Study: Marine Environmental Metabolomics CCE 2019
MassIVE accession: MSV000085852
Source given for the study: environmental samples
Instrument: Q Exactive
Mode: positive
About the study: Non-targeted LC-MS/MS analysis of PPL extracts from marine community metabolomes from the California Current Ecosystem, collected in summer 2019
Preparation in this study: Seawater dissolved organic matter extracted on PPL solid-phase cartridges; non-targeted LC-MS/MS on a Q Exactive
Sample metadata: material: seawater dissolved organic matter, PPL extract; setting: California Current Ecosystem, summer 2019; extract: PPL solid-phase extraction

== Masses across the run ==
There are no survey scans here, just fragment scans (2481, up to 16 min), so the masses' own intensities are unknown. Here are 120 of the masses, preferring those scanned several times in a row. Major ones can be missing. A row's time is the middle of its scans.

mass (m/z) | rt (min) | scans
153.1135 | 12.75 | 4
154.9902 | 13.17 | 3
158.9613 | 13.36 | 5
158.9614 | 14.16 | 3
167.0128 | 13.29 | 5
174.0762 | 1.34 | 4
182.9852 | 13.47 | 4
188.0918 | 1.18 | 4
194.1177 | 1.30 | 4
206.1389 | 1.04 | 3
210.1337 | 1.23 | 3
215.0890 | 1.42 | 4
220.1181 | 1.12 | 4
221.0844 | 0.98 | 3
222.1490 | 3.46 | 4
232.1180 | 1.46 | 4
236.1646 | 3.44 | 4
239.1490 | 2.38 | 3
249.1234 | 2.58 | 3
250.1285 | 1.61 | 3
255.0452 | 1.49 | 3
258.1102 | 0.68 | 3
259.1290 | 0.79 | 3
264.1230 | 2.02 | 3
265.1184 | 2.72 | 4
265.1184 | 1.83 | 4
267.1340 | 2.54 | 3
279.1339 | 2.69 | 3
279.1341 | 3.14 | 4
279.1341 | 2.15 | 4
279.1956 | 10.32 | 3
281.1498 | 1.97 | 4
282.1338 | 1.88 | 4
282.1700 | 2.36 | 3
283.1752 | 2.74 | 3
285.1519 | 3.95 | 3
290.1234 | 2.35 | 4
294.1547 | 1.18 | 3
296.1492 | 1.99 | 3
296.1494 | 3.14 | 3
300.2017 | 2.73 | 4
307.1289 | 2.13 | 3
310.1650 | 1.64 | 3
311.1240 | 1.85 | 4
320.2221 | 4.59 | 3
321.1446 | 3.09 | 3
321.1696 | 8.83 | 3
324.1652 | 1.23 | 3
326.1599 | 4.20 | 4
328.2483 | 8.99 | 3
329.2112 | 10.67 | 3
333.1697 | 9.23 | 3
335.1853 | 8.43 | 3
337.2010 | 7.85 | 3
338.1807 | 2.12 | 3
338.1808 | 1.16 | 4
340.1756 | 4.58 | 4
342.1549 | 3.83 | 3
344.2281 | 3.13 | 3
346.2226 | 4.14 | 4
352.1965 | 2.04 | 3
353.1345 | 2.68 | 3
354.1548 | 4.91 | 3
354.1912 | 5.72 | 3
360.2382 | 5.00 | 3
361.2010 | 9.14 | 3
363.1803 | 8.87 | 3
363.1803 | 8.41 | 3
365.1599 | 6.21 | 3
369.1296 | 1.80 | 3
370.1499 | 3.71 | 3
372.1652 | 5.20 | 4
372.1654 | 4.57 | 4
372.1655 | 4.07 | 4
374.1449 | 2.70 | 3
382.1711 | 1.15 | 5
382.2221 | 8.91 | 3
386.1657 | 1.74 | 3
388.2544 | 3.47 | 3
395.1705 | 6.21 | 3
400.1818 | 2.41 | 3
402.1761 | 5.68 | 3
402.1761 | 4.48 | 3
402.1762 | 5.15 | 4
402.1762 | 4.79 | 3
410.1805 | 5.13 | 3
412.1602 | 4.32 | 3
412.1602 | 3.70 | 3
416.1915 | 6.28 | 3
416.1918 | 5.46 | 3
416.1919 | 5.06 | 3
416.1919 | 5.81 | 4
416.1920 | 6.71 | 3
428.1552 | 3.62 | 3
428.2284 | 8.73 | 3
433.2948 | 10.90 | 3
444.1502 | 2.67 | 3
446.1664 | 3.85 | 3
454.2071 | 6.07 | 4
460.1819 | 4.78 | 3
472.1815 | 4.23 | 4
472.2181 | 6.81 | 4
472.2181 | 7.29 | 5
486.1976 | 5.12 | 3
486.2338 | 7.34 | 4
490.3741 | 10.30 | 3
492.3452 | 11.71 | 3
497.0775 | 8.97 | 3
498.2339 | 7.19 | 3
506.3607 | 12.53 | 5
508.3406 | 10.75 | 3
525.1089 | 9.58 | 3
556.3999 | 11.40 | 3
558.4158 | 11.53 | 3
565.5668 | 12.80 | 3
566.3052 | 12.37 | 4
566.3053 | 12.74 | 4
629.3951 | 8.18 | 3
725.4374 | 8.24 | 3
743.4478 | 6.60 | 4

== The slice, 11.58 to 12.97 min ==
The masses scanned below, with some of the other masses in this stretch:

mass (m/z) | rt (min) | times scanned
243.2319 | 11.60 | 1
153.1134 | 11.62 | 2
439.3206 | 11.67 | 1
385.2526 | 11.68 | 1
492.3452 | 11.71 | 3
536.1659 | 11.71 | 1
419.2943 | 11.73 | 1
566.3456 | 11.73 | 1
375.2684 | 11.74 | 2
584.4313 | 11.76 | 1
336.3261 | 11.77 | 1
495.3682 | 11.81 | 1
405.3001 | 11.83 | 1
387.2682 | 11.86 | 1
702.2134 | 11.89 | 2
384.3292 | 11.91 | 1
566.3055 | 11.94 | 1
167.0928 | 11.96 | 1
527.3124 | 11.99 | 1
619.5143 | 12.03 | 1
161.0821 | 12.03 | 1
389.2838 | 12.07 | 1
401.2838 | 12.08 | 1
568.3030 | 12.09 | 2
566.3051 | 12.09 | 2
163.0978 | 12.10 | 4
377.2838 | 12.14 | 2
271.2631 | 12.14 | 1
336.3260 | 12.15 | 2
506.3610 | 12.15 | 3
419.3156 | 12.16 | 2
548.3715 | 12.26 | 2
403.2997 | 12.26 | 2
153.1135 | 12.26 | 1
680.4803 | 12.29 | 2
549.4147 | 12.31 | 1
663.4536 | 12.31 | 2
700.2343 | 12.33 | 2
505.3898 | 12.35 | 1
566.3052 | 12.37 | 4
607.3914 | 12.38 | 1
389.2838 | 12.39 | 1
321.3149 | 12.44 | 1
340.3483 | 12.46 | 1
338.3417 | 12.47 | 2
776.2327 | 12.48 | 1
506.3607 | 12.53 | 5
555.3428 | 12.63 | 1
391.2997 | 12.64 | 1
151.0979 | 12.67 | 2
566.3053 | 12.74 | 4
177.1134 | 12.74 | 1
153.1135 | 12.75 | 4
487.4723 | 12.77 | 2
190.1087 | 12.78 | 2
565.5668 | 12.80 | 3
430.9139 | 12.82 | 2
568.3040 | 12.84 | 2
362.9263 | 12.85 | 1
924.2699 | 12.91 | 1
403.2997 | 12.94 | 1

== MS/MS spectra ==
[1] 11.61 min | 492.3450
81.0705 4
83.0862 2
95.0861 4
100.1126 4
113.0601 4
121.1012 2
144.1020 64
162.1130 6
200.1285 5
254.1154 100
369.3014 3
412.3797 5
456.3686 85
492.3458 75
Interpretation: Neutral losses: HCl to 456.3686. By mass alone: 162.1130 C7H16NO3+, 144.1020 C7H14NO2+. No confident formula. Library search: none.

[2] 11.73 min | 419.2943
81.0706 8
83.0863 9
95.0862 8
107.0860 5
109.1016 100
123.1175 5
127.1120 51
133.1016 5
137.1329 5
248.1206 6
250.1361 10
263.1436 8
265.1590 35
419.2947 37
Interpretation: Ion formula probably C29H39O2+. This ion alone may not settle the call.
Annotated peaks: 81.0706: C6H9+; 83.0863: C6H11+; 95.0862: C7H11+; 107.0860: C8H11+; 109.1016: C8H13+; 123.1175: C9H15+; 127.1120: C8H15O+; 133.1016: C10H13+; 137.1329: C10H17+; 250.1361: C18H18O+•; 263.1436: C19H19O+ loss of C10H20O; 265.1590: C19H21O+ loss of C10H18O; 419.2947: C29H39O2+ (precursor)

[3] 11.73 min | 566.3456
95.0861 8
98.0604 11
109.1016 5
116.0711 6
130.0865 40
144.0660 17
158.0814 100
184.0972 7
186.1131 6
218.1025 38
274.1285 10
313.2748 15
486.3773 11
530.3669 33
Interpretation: Ranked ion formulas (unconfirmed): C27H53NO9P+, score 0.58. Top candidate: [M+H]+ of C27H52NO9P. If C27H53NO9P+: peaks explained: 313.2748 C19H37O3+, 274.1285 C12H20NO6+, 218.1025 C9H16NO5+, 186.1131 C9H16NO3+, 184.0972 C9H14NO3+, 158.0814 C7H12NO3+, 144.0660 C6H10NO3+, 130.0865 C6H12NO2+, 116.0711 C5H10NO2+, 109.1016 C8H13+, 98.0604 C5H8NO+, 95.0861 C7H11+. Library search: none.

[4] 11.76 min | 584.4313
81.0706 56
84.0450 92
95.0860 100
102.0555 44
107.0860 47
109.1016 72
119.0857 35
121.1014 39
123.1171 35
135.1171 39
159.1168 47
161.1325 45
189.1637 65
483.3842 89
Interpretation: The ion is C36H58NO5+.
Annotated peaks: 81.0706: C6H9+; 84.0450: C4H6NO+; 95.0860: C7H11+; 102.0555: C4H8NO2+; 107.0860: C8H11+; 109.1016: C8H13+; 119.0857: C9H11+; 121.1014: C9H13+; 123.1171: C9H15+; 135.1171: C10H15+; 159.1168: C12H15+; 161.1325: C12H17+; 189.1637: C14H21+; 483.3842: C32H51O3+ loss of C4H7NO2

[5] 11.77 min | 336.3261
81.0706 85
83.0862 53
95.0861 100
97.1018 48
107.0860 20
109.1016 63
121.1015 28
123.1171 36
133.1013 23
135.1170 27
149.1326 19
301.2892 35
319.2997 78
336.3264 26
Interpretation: Likely formula C22H41NO ([M+H]+, ion C22H42NO+).
Annotated peaks: 81.0706: C6H9+; 83.0862: C6H11+; 95.0861: C7H11+; 97.1018: C7H13+; 107.0860: C8H11+; 109.1016: C8H13+; 121.1015: C9H13+; 123.1171: C9H15+; 133.1013: C10H13+; 135.1170: C10H15+; 149.1326: C11H17+ loss of C11H25NO; 301.2892: C22H37+ loss of H2O + NH3; 319.2997: C22H39O+ loss of NH3; 336.3264: C22H42NO+ (precursor)

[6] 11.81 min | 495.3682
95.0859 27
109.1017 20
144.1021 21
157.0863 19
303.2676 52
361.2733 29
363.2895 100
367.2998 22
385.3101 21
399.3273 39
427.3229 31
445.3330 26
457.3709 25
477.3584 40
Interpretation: Likely formula C29H50O6 ([M+H]+, ion C29H51O6+).
Annotated peaks: 95.0859: C7H11+; 109.1017: C8H13+; 157.0863: C8H13O3+; 363.2895: C23H39O3+ loss of C6H12O3; 367.2998: C26H39O+; 385.3101: C26H41O2+; 399.3273: C27H43O2+; 427.3229: C28H43O3+; 445.3330: C28H45O4+; 477.3584: C29H49O5+ loss of H2O

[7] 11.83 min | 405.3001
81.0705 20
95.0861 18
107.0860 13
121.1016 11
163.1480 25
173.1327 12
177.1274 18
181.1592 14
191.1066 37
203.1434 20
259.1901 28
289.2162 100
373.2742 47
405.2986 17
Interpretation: Likely formula C25H40O4 ([M+H]+, ion C25H41O4+).
Annotated peaks: 81.0705: C6H9+; 95.0861: C7H11+; 107.0860: C8H11+; 121.1016: C9H13+; 163.1480: C12H19+; 173.1327: C13H17+; 177.1274: C12H17O+; 181.1592: C12H21O+; 191.1066: C12H15O2+; 203.1434: C14H19O+; 289.2162: C19H29O2+ loss of C6H12O2; 373.2742: C24H37O3+ loss of CH4O; 405.2986: C25H41O4+ (precursor)

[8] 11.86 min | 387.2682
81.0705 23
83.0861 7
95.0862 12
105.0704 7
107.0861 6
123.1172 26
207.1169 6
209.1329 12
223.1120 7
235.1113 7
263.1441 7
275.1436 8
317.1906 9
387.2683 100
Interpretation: Ranked ion formulas (unconfirmed): C28H35O+, score 0.79. If C28H35O+: assigned ions: 317.1906 C23H25O+, 275.1436 C20H19O+, 263.1441 C19H19O+, 223.1120 C16H15O+, 209.1329 C16H17+, 207.1169 C16H15+, 123.1172 C9H15+, 107.0861 C8H11+, 105.0704 C8H9+, 95.0862 C7H11+, 83.0861 C6H11+, 81.0705 C6H9+. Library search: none.

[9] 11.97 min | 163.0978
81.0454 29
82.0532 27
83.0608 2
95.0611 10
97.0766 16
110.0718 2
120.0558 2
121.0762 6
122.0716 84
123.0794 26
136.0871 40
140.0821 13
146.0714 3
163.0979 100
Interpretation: The ion is C8H11N4+.
Annotated peaks: 81.0454: C4H5N2+ loss of C4H6N2; 95.0611: C5H7N2+ loss of C3H4N2; 97.0766: C5H9N2+ loss of C3H2N2; 121.0762: C7H9N2+ loss of CH2N2; 122.0716: C6H8N3+ loss of C2H3N; 123.0794: C6H9N3+•; 136.0871: C7H10N3+ loss of HCN; 163.0979: C8H11N4+ (precursor)

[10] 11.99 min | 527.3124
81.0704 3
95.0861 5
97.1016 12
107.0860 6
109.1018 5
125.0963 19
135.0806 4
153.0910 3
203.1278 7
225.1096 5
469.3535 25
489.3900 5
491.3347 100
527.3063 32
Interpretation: By mass alone: 125.0963 C8H13O+, 107.0860 C8H11+, 97.1016 C7H13+, 95.0861 C7H11+. No confident formula. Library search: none.

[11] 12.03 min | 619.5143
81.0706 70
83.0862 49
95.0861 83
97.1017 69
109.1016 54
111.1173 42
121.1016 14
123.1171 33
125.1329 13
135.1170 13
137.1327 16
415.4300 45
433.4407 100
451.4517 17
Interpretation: Likely formula C35H70O8 ([M+H]+, ion C35H71O8+).
Annotated peaks: 81.0706: C6H9+; 83.0862: C6H11+; 95.0861: C7H11+; 97.1017: C7H13+; 109.1016: C8H13+; 111.1173: C8H15+; 121.1016: C9H13+; 123.1171: C9H15+; 125.1329: C9H17+; 135.1170: C10H15+; 137.1327: C10H17+; 451.4517: C30H59O2+ loss of C5H12O6

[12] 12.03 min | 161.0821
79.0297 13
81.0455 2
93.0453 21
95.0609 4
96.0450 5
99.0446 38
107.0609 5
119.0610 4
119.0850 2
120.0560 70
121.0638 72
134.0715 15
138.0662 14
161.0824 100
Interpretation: The ion is C8H9N4+.
Annotated peaks: 79.0297: C4H3N2+ loss of C4H6N2; 93.0453: C5H5N2+ loss of C3H4N2; 95.0609: C5H7N2+ loss of C3H2N2; 107.0609: C6H7N2+ loss of C2H2N2; 119.0610: C7H7N2+ loss of CH2N2; 120.0560: C6H6N3+ loss of C2H3N; 121.0638: C6H7N3+•; 134.0715: C7H8N3+ loss of HCN; 161.0824: C8H9N4+ (precursor)

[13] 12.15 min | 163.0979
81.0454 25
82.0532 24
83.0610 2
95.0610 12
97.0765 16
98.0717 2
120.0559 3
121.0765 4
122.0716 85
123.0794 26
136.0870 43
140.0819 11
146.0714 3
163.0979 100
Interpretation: The ion is C8H11N4+.
Annotated peaks: 81.0454: C4H5N2+ loss of C4H6N2; 95.0610: C5H7N2+ loss of C3H4N2; 97.0765: C5H9N2+ loss of C3H2N2; 121.0765: C7H9N2+ loss of CH2N2; 122.0716: C6H8N3+ loss of C2H3N; 123.0794: C6H9N3+•; 136.0870: C7H10N3+ loss of HCN; 146.0714: C8H8N3+ loss of NH3; 163.0979: C8H11N4+ (precursor)

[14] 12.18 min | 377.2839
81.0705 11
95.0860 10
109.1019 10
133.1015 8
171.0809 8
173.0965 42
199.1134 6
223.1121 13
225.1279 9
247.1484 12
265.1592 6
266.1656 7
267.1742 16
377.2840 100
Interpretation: The ion is C27H37O+.
Annotated peaks: 81.0705: C6H9+; 95.0860: C7H11+; 109.1019: C8H13+; 133.1015: C10H13+; 171.0809: C12H11O+; 173.0965: C12H13O+; 199.1134: C14H15O+ loss of C13H22; 223.1121: C16H15O+ loss of C11H22; 225.1279: C16H17O+ loss of C11H20; 247.1484: C19H19+ loss of C8H18O; 265.1592: C19H21O+ loss of C8H16; 377.2840: C27H37O+ (precursor)

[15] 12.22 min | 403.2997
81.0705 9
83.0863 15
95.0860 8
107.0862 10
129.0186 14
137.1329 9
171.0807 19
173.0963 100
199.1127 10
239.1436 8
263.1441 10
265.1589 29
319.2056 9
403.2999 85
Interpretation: Ranked ion formulas (unconfirmed): C29H39O+, score 0.72. If C29H39O+: assigned product ions: 319.2056 C23H27O+, 265.1589 C19H21O+, 263.1441 C19H19O+, 239.1436 C17H19O+, 199.1127 C14H15O+, 173.0963 C12H13O+, 171.0807 C12H11O+, 137.1329 C10H17+, 107.0862 C8H11+, 95.0860 C7H11+, 83.0863 C6H11+, 81.0705 C6H9+. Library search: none.

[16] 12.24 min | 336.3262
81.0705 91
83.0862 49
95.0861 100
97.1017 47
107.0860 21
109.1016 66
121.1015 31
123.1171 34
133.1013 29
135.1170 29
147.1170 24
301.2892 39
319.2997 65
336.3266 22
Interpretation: Likely formula C22H41NO ([M+H]+, ion C22H42NO+).
Annotated peaks: 81.0705: C6H9+; 83.0862: C6H11+; 95.0861: C7H11+; 97.1017: C7H13+; 107.0860: C8H11+; 109.1016: C8H13+; 121.1015: C9H13+; 123.1171: C9H15+; 133.1013: C10H13+; 135.1170: C10H15+; 147.1170: C11H15+; 301.2892: C22H37+ loss of H2O + NH3; 319.2997: C22H39O+ loss of NH3; 336.3266: C22H42NO+ (precursor)

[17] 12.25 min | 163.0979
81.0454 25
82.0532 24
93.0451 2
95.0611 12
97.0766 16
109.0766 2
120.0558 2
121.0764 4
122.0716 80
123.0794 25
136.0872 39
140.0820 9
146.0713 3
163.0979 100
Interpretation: The ion is C8H11N4+.
Annotated peaks: 81.0454: C4H5N2+ loss of C4H6N2; 95.0611: C5H7N2+ loss of C3H4N2; 97.0766: C5H9N2+ loss of C3H2N2; 121.0764: C7H9N2+ loss of CH2N2; 122.0716: C6H8N3+ loss of C2H3N; 123.0794: C6H9N3+•; 136.0872: C7H10N3+ loss of HCN; 163.0979: C8H11N4+ (precursor)

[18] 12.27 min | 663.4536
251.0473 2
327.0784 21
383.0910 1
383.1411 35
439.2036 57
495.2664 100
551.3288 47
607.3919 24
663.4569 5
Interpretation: [M+H]+ of Tris(2,4-di-tert-butylphenyl)phosphate (C42H63O4P); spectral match. CC(C)(C)c1ccc(OP(=O)(Oc2ccc(C(C)(C)C)cc2C(C)(C)C)Oc2ccc(C(C)(C)C)cc2C(C)(C)C)c(C(C)(C)C)c1.
Annotated peaks: 383.1411: C22H24O4P+; 439.2036: C26H32O4P+; 495.2664: C30H40O4P+ loss of C12H24; 551.3288: C34H48O4P+ loss of C8H16; 607.3919: C38H56O4P+ loss of C4H8; 663.4569: C42H64O4P+ (precursor)

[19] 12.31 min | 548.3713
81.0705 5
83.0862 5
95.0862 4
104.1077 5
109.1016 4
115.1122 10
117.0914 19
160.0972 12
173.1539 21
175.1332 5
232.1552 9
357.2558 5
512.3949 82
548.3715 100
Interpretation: Neutral losses: HCl to 512.3949. By mass alone: 173.1539 C10H21O2+, 160.0972 C7H14NO3+, 117.0914 C6H13O2+, 115.1122 C7H15O+, 109.1016 C8H13+, 104.1077 C5H14NO+, 95.0862 C7H11+, 83.0862 C6H11+, 81.0705 C6H9+. No confident formula. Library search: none.

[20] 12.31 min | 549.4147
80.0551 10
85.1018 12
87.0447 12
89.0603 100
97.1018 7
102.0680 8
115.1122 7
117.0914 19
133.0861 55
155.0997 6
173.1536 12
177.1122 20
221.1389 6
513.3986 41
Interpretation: By mass alone: 133.0861 C6H13O3+, 117.0914 C6H13O2+, 115.1122 C7H15O+, 97.1018 C7H13+, 89.0603 C4H9O2+, 87.0447 C4H7O2+, 85.1018 C6H13+. No confident formula. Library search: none.

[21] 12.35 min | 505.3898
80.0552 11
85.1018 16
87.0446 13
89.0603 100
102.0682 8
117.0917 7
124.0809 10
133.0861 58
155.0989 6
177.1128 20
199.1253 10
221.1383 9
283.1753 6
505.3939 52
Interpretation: By mass alone: 133.0861 C6H13O3+, 117.0917 C6H13O2+, 89.0603 C4H9O2+, 87.0446 C4H7O2+, 85.1018 C6H13+. No confident formula. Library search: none.

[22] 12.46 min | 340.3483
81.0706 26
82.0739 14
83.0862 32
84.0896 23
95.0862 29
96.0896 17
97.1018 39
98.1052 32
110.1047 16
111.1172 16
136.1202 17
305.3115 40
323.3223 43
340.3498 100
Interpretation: Ion formula probably C22H44NO+. What was isolated is the M+2 isotope of that ion.

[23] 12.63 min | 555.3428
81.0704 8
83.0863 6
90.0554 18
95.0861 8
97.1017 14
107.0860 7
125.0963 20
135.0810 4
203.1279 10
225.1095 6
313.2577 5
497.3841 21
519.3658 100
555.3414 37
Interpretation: By mass alone: 125.0963 C8H13O+, 107.0860 C8H11+, 97.1017 C7H13+, 95.0861 C7H11+, 90.0554 C3H8NO2+, 83.0863 C6H11+, 81.0704 C6H9+. No confident formula. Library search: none.

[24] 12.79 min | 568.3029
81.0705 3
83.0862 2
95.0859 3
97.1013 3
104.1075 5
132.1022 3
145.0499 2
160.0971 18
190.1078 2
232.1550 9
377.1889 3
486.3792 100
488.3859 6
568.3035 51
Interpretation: By mass alone: 160.0971 C7H14NO3+, 104.1075 C5H14NO+. No confident formula. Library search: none.

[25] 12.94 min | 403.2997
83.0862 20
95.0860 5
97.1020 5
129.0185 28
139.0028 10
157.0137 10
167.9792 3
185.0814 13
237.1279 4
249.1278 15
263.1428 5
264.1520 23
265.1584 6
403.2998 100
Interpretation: By mass alone: 157.0137 C6H5O5+, 97.1020 C7H13+, 95.0860 C7H11+, 83.0862 C6H11+. No confident formula. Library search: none.

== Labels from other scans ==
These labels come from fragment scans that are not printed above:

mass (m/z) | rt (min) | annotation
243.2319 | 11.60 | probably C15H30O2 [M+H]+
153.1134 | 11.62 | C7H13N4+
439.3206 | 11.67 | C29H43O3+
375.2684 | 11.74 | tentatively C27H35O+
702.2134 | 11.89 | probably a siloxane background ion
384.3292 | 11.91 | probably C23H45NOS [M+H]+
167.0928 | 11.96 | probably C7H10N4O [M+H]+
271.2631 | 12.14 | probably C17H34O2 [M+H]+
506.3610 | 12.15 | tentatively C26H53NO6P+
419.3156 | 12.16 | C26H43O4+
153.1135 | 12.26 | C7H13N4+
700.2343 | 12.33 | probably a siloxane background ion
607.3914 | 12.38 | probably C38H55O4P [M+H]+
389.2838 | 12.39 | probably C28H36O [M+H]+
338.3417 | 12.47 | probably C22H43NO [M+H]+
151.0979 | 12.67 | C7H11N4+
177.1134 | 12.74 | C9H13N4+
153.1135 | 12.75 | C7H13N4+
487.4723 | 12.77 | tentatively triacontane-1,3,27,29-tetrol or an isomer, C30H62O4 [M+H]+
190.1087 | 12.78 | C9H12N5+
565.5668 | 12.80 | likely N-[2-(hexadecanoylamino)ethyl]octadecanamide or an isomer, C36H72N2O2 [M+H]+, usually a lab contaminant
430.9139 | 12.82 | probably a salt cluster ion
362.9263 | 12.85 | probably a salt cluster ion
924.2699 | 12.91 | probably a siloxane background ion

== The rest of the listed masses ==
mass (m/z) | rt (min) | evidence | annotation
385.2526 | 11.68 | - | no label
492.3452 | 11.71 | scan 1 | no label
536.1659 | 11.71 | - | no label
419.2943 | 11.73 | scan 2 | tentatively C29H39O2+
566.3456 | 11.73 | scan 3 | no label
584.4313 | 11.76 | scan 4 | C36H58NO5+
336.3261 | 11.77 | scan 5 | probably C22H41NO [M+H]+
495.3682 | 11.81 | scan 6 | probably C29H50O6 [M+H]+
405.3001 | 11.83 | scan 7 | probably C25H40O4 [M+H]+
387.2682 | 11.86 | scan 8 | no label
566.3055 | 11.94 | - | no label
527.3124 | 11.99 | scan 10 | no label
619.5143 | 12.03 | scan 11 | probably C35H70O8 [M+H]+
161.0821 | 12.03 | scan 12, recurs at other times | C8H9N4+ (perhaps background, or a peak's tail)
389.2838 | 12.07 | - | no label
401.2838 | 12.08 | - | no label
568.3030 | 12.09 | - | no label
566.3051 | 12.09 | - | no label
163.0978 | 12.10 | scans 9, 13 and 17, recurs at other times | C8H11N4+ (perhaps background, or a peak's tail)
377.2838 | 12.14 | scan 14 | C27H37O+
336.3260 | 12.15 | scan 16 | probably C22H41NO [M+H]+
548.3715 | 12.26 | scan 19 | no label
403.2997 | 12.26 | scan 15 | no label
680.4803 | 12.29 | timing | probably [M+NH4]+ of the molecule that gives 663.4536 (putatively Tris(2,4-di-tert-butylphenyl)phosphate), usually a lab contaminant
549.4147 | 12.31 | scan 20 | no label
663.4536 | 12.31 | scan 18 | putatively Tris(2,4-di-tert-butylphenyl)phosphate, C42H63O4P [M+H]+, usually a lab contaminant
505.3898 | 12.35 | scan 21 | no label
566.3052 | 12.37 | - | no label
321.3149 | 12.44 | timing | probably [M+H-NH3]+ of the molecule that gives 338.3417 (C22H43NO)
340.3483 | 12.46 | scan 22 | perhaps an isotope peak of C22H44NO+
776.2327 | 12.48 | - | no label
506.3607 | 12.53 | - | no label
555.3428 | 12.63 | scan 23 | no label
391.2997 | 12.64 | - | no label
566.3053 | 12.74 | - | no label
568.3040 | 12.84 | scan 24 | no label
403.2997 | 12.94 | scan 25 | no label

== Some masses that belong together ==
- At 12.31 min, 2 masses probably come from one molecule, putatively Tris(2,4-di-tert-butylphenyl)phosphate (C42H63O4P), usually a lab contaminant: 663.4536 [M+H]+ and 680.4803 [M+NH4]+.
- At 12.47 min, 2 masses probably come from one molecule, C22H43NO: 338.3417 [M+H]+ and 321.3149 [M+H-NH3]+.